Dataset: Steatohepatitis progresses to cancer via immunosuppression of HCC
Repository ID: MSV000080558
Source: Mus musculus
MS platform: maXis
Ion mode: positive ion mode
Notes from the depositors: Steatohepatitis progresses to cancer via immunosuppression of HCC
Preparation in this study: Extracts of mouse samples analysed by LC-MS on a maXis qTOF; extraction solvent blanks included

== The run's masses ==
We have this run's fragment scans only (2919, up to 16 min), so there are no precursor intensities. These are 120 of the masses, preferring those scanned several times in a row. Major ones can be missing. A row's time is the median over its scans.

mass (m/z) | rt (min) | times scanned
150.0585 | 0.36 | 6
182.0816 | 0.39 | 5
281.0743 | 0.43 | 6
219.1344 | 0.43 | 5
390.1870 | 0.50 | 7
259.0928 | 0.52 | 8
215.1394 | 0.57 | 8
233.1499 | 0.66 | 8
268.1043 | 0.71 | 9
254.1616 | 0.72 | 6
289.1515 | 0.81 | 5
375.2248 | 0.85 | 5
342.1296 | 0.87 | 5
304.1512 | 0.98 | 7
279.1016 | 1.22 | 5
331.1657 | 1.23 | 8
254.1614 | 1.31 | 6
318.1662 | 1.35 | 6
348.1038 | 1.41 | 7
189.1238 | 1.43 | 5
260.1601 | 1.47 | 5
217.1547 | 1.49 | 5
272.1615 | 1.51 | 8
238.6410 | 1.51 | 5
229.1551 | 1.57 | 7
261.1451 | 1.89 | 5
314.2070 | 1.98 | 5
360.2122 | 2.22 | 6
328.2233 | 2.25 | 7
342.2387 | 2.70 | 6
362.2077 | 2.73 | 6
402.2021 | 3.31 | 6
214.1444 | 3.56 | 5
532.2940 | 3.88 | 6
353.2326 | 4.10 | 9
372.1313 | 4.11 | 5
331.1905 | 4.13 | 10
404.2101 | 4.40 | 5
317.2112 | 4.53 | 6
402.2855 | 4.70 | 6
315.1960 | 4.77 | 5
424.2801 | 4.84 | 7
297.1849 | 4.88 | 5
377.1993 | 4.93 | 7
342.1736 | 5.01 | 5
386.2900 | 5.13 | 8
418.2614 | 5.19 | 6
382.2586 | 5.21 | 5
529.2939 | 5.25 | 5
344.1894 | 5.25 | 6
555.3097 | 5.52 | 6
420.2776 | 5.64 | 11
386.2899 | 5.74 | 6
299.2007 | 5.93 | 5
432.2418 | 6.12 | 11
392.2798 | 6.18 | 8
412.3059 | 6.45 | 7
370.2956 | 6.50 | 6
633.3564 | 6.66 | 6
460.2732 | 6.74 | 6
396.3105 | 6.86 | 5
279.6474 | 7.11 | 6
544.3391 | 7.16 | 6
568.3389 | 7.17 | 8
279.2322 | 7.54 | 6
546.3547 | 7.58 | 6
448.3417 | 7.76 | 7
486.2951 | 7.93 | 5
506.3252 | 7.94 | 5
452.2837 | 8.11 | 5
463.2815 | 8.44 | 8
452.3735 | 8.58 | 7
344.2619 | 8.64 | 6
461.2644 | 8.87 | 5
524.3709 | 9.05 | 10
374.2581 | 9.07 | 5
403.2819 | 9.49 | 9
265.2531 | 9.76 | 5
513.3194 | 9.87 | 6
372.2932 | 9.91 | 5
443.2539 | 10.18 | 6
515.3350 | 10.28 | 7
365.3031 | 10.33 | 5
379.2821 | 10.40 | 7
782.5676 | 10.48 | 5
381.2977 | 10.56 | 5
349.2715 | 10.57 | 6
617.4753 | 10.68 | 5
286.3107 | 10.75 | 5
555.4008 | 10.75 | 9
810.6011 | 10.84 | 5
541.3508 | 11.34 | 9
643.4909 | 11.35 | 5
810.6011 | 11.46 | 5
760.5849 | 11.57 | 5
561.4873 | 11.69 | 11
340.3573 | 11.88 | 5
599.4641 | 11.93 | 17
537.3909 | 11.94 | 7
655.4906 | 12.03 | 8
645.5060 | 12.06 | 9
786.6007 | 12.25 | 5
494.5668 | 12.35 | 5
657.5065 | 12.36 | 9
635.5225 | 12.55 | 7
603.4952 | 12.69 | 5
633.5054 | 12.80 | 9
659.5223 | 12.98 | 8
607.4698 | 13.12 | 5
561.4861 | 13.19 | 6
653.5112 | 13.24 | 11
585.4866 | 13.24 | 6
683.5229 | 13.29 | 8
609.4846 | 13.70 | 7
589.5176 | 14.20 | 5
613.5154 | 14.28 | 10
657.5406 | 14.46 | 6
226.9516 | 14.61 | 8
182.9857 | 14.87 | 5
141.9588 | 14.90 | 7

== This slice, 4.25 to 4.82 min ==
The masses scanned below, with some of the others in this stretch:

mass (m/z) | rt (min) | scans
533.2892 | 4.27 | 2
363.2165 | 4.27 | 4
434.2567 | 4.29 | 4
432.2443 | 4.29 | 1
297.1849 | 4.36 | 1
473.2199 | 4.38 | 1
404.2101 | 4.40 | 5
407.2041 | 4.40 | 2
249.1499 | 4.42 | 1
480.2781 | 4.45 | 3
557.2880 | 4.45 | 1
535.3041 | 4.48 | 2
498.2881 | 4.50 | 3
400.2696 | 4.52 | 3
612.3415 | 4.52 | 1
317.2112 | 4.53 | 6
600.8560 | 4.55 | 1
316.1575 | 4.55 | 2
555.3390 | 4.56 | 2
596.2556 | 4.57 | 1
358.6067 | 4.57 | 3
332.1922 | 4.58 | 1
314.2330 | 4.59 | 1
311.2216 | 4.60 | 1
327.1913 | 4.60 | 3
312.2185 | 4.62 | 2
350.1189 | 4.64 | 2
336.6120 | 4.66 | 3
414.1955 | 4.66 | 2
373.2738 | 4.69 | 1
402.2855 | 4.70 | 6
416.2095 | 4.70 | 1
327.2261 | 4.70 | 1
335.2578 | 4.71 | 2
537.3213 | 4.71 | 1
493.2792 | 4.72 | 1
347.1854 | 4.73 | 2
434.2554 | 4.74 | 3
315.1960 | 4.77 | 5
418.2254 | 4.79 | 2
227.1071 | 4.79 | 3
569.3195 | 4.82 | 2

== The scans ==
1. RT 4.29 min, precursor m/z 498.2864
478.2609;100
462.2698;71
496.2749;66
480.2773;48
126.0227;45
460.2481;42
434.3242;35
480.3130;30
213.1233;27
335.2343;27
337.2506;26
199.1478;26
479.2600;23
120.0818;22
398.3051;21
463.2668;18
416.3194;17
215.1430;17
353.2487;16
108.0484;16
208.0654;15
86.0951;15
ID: Ion formula probably C26H44NO6S+.

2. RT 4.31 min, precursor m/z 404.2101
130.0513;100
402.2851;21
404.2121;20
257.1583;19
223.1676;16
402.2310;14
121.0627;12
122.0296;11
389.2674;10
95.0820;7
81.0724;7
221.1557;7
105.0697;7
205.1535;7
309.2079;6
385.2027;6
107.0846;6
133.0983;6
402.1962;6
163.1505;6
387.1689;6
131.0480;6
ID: Ion formula probably C19H34NO6S+.

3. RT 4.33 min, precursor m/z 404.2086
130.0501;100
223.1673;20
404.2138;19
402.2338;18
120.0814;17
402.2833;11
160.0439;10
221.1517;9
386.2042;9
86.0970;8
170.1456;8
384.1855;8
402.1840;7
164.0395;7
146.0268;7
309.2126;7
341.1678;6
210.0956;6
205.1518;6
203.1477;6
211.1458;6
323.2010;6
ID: Ion formula probably C19H34NO6S+. A better scan would help confirm this.
Assigned peaks: 404.2138 precursor; 210.0956 C11H16NOS+; 203.1477 C11H23OS+; 146.0268 C5H8NO2S+; 130.0501 C5H8NO3+; 120.0814 C8H10N+; 86.0970 C5H12N+

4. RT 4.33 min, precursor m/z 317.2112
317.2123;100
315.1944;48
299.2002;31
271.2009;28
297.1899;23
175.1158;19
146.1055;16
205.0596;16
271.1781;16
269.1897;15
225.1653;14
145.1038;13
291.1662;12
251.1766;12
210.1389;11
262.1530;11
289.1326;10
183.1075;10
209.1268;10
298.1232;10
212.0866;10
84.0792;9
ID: Losses from the precursor: H2O to 299.2002.

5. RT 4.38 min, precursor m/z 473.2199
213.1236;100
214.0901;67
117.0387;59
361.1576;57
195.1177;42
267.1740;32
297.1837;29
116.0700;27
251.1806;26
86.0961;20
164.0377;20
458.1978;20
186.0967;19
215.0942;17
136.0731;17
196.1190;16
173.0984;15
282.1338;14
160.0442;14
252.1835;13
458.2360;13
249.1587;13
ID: Low-mass fragments fit 116.0700 C5H10NO2+, 86.0961 C5H12N+. Possible markers: 86.0961 (leucine or isoleucine immonium).

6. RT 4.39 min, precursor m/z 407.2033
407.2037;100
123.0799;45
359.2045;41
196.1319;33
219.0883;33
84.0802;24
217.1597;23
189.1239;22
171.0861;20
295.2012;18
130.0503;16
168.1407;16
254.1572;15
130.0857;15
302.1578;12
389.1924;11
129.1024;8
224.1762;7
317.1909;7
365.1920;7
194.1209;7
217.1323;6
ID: Ion C18H35N2O4S2+, likely [M+H]+ of C18H34N2O4S2; structure open. Likely class: Carboxylic acids and derivatives. A better scan would help confirm this.
Assigned peaks: 407.2037 precursor; 389.1924 C18H33N2O3S2+ (H2O lost); 365.1920 C16H33N2O3S2+ (C2H2O lost); 317.1909 C15H29N2O3S+ (C3H6OS lost); 302.1578 C18H24NOS+; 295.2012 C16H27N2O3+; 254.1572 C14H24NOS+; 219.0883 C10H19OS2+; 217.1597 C15H21O+; 217.1323 C13H17N2O+; 196.1319 C11H18NO2+; 194.1209 C8H20NO2S+; 189.1239 C8H17N2O3+; 130.0857 C6H12NO2+; 130.0503 C5H8NO3+; 129.1024 C6H13N2O+; 123.0799 C8H11O+; 84.0802 C5H10N+
Chance of each structure for C18H34N2O4S2 [M+H]+: CSCCC(CCCCC(=O)NCCCCC(NC(C)=O)C(=O)O)SC (in silico) 10%; not listed 90%

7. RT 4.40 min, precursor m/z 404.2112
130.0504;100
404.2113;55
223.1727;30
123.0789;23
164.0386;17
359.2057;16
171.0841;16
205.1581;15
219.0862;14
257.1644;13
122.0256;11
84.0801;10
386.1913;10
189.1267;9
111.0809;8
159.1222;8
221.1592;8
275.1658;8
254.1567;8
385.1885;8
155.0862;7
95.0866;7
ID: Ion formula probably C19H34NO6S+. A better scan would help confirm this.
Assigned peaks: 404.2113 precursor; 254.1567 C14H24NOS+; 219.0862 C9H15O6+; 205.1581 C14H21O+; 189.1267 C13H17O+; 171.0841 C9H15OS+; 164.0386 C5H10NO3S+; 155.0862 C12H11+; 130.0504 C5H8NO3+; 111.0809 C7H11O+; 95.0866 C7H11+; 84.0801 C5H10N+

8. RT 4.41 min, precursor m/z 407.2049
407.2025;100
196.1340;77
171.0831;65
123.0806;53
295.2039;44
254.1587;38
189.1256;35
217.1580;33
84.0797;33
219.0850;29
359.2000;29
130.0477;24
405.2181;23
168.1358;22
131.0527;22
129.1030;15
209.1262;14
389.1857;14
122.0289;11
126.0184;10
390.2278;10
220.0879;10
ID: Ion C18H35N2O4S2+, likely [M+H]+ of C18H34N2O4S2; structure open. A better scan would help confirm this.
Assigned peaks: 407.2025 precursor; 359.2000 C17H31N2O4S+ (CH4S lost); 295.2039 C13H31N2O3S+; 254.1587 C14H24NOS+; 219.0850 C13H15OS+; 217.1580 C15H21O+; 196.1340 C11H18NO2+; 171.0831 C9H15OS+; 131.0527 C6H11OS+; 129.1030 C6H13N2O+; 126.0184 C5H4NO3+; 123.0806 C8H11O+; 84.0797 C5H10N+

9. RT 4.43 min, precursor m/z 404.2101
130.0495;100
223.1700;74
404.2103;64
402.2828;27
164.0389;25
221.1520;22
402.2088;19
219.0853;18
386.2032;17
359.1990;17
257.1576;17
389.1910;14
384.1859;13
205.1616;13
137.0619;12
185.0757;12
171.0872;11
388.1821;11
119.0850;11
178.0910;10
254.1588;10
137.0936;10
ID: Ion formula probably C19H34NO6S+. A better scan would help confirm this.
Assigned peaks: 404.2103 precursor; 257.1576 C14H25O2S+; 223.1700 C14H23O2+; 205.1616 C11H25OS+; 130.0495 C5H8NO3+; 119.0850 C9H11+

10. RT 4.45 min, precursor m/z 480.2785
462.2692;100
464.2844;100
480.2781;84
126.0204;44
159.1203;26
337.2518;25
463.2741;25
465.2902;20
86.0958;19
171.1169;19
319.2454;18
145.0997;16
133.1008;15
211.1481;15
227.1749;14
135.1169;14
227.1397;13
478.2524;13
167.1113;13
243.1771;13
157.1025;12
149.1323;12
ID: The ion is C26H42NO5S+.

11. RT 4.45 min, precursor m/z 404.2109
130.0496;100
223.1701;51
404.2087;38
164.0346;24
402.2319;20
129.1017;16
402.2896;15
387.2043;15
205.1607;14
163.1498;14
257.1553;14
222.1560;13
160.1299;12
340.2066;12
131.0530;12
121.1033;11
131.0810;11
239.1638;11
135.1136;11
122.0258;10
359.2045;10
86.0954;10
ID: Ion formula probably C19H34NO6S+.
Assigned peaks: 404.2087 precursor; 239.1638 C14H23O3+; 223.1701 C14H23O2+; 205.1607 C11H25OS+; 164.0346 C8H6NO3+; 130.0496 C5H8NO3+; 86.0954 C5H12N+

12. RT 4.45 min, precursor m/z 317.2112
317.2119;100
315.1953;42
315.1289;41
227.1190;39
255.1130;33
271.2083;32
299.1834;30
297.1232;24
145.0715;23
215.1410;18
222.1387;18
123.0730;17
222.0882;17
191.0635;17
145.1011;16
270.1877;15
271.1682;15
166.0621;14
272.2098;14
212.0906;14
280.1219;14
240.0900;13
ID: Losses from the precursor: C2H6O to 271.1682. Low-mass fragments fit 145.1011 C11H13+.

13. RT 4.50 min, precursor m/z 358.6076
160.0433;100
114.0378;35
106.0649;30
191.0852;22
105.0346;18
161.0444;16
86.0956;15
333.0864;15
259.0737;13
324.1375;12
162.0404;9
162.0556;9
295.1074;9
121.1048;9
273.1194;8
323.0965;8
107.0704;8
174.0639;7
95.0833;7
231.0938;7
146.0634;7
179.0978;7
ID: Low-mass fragments fit 106.0649 C7H8N+, 86.0956 C5H12N+. Possible markers: 86.0956 (leucine or isoleucine immonium).

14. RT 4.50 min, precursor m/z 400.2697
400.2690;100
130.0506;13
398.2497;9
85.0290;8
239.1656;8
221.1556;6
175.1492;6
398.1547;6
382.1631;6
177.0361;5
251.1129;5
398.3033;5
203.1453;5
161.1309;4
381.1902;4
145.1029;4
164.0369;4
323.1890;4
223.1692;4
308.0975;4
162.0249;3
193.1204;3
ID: Ion C21H38NO6+, likely [M+H]+ of C21H37NO6; structure open.

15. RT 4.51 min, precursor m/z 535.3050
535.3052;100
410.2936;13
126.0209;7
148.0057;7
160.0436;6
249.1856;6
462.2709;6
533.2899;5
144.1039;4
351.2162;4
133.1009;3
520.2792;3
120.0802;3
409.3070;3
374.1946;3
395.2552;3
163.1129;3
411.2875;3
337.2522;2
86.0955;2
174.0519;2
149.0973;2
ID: Ion C25H47N2O8S+, likely [M+H]+ of C25H46N2O8S; structure open. A better scan would help confirm this.
Assigned peaks: 535.3052 precursor; 520.2792 C24H44N2O8S+•; 410.2936 C20H44NO5S+; 374.1946 C18H30O8+•; 351.2162 C20H31O5+; 249.1856 C16H25O2+; 163.1129 C11H15O+; 160.0436 C6H10NO2S+; 148.0057 C4H6NO3S+; 133.1009 C10H13+; 120.0802 C8H10N+; 86.0955 C5H12N+
Chance of each structure for C25H46N2O8S [M+H]+: C[N+](C)(C)CC(CC(=O)[O-])OC(=O)CCCCCCCC=CCCCCCC(=O)NCCS(=O)(=O)O (in silico) 15%; not listed 85%

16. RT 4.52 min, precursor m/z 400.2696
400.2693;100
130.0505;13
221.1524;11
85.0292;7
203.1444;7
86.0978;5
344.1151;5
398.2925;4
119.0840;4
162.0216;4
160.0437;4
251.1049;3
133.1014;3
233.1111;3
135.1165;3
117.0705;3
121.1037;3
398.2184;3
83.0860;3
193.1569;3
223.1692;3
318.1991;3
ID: Ion formula probably C21H38NO6+.

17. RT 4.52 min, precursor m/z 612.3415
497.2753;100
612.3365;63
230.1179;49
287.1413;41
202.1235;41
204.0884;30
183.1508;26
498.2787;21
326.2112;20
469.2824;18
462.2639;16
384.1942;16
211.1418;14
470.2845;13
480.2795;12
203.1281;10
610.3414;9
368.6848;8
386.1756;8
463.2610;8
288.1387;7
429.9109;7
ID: Ion C32H46N5O7+, likely [M+H]+ of C32H45N5O7; structure open.
Assigned peaks: 612.3365 precursor; 497.2753 C27H37N4O5+; 480.2795 C23H38N5O6+; 470.2845 C23H40N3O7+; 463.2610 C28H35N2O4+; 384.1942 C21H26N3O4+; 326.2112 C21H28NO2+; 288.1387 C20H18NO+; 230.1179 C14H16NO2+; 211.1418 C9H17N5O+•; 204.0884 C9H10N5O+; 202.1235 C13H16NO+

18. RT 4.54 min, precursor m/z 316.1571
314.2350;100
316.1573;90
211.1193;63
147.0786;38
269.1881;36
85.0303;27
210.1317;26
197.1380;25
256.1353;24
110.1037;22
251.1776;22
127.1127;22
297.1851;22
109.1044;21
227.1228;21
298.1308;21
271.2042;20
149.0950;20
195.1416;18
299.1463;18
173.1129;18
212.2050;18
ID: Losses from the precursor: C2H4O2 to 256.1353. Low-mass fragments fit 127.1127 C8H15O+.

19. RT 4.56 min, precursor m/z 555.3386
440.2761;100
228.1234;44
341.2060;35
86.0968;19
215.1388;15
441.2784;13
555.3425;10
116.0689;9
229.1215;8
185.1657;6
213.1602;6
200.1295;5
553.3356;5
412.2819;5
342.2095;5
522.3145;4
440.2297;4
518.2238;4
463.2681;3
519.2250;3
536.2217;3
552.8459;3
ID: Ion C27H47N4O8+, likely [M+H]+ of C27H46N4O8; structure open. Likely class: Carboxylic acids and derivatives.
Assigned peaks: 555.3425 precursor; 440.2761 C22H38N3O6+; 341.2060 C17H29N2O5+; 229.1215 C15H17O2+; 228.1234 C11H18NO4+; 215.1388 C10H19N2O3+; 213.1602 C11H21N2O2+; 200.1295 C10H18NO3+; 185.1657 C10H21N2O+; 86.0968 C5H12N+

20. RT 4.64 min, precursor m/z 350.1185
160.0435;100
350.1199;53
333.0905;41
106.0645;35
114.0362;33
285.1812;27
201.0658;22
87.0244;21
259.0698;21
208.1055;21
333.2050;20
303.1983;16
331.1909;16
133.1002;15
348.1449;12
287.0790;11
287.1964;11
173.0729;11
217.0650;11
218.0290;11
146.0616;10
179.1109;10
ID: Losses from the precursor: NH3 to 333.0905. Low-mass fragments fit 106.0645 C7H8N+.

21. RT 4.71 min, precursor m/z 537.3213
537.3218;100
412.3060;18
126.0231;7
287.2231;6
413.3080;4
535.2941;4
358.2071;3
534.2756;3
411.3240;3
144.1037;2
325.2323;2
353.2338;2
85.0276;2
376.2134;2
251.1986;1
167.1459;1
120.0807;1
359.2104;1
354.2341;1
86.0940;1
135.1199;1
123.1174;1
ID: Ion C25H49N2O8S+, likely [M+H]+ of C25H48N2O8S; structure open. Likely class: Fatty Acyls.
Assigned peaks: 537.3218 precursor; 412.3060 C23H42NO5+; 411.3240 C23H43N2O4+; 376.2134 C18H34NO5S+; 358.2071 C18H32NO4S+; 287.2231 C16H31O4+; 123.1174 C9H15+; 120.0807 C8H10N+; 85.0276 C4H5O2+
Chance of each structure for C25H48N2O8S [M+H]+: C[N+](C)(C)CC(CC(=O)[O-])OC(=O)CCCCCCCCCCCCCCC(=O)NCCS(=O)(=O)O (in silico) 19%; not listed 81%

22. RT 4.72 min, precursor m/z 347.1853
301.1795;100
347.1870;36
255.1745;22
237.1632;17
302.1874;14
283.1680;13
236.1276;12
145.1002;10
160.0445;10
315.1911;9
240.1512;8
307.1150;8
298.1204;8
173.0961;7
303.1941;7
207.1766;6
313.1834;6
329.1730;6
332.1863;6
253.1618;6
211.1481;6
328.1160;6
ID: Ion C20H27O5+, likely [M+H]+ of C20H26O5; structure open.
Assigned peaks: 347.1870 precursor; 329.1730 C20H25O4+ (H2O lost); 303.1941 C19H27O3+ (CO2 lost); 302.1874 C19H26O3+•; 301.1795 C19H25O3+ (CH2O2 lost); 283.1680 C19H23O2+ (CH2O2 + H2O lost); 255.1745 C18H23O+ (C2H4O4 lost); 237.1632 C18H21+; 211.1481 C16H19+; 173.0961 C12H13O+; 145.1002 C11H13+
Chance of each structure for C20H26O5 [M+H]+: Gibberellin A44, C=C1CC23CC1(O)CCC2C12CCCC(C)(C(=O)OC1)C2C3C(=O)O 7%; Gibberellin A37, C=C1CC23CC1CCC2C12CCC(O)C(C)(C(=O)OC1)C2C3C(=O)O 5%; not listed 88%

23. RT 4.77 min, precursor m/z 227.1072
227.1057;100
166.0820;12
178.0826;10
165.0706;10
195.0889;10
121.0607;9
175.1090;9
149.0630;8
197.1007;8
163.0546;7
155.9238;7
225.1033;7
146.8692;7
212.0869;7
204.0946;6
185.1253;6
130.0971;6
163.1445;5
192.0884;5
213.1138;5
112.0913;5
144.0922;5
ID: Ion formula probably C15H15O2+. A better scan would help confirm this.

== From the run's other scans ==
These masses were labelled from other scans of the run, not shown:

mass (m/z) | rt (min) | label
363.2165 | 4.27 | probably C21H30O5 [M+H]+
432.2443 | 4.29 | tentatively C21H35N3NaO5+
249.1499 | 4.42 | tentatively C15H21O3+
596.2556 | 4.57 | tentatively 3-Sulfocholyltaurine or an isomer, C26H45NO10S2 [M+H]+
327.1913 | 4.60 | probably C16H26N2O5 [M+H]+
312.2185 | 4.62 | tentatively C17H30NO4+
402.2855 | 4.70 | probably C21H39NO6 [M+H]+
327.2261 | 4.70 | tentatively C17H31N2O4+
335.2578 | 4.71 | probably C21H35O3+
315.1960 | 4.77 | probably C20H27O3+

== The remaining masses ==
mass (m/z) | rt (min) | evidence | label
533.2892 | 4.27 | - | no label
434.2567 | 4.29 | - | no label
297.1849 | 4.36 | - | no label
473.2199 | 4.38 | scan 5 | no label
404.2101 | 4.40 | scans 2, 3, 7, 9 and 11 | tentatively C19H34NO6S+
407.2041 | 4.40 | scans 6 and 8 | probably C18H34N2O4S2 [M+H]+
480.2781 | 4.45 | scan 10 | probably C26H42NO5S+
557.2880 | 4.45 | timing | probably [M+Na]+ of the molecule that gives 535.3041 (C25H46N2O8S)
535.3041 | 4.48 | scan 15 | probably C25H46N2O8S [M+H]+
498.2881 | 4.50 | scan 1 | tentatively C26H44NO6S+
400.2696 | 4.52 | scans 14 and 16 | probably C21H37NO6 [M+H]+
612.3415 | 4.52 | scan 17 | probably C32H45N5O7 [M+H]+
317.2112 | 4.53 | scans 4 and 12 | no label
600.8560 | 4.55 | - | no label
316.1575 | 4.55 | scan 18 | no label
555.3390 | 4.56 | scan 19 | probably C27H46N4O8 [M+H]+
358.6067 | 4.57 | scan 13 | no label
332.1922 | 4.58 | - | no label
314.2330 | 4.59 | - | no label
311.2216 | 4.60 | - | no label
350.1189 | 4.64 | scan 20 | no label
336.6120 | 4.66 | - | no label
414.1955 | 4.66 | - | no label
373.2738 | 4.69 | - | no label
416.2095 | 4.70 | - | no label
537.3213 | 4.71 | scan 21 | probably C25H48N2O8S [M+H]+
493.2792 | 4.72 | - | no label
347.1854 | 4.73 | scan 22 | probably C20H26O5 [M+H]+
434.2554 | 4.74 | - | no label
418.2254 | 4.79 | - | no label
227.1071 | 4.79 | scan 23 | tentatively C15H15O2+
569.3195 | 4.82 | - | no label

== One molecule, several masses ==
- At 4.48 min, 2 masses probably come from one molecule, C25H46N2O8S: 535.3041 [M+H]+ and 557.2880 [M+Na]+.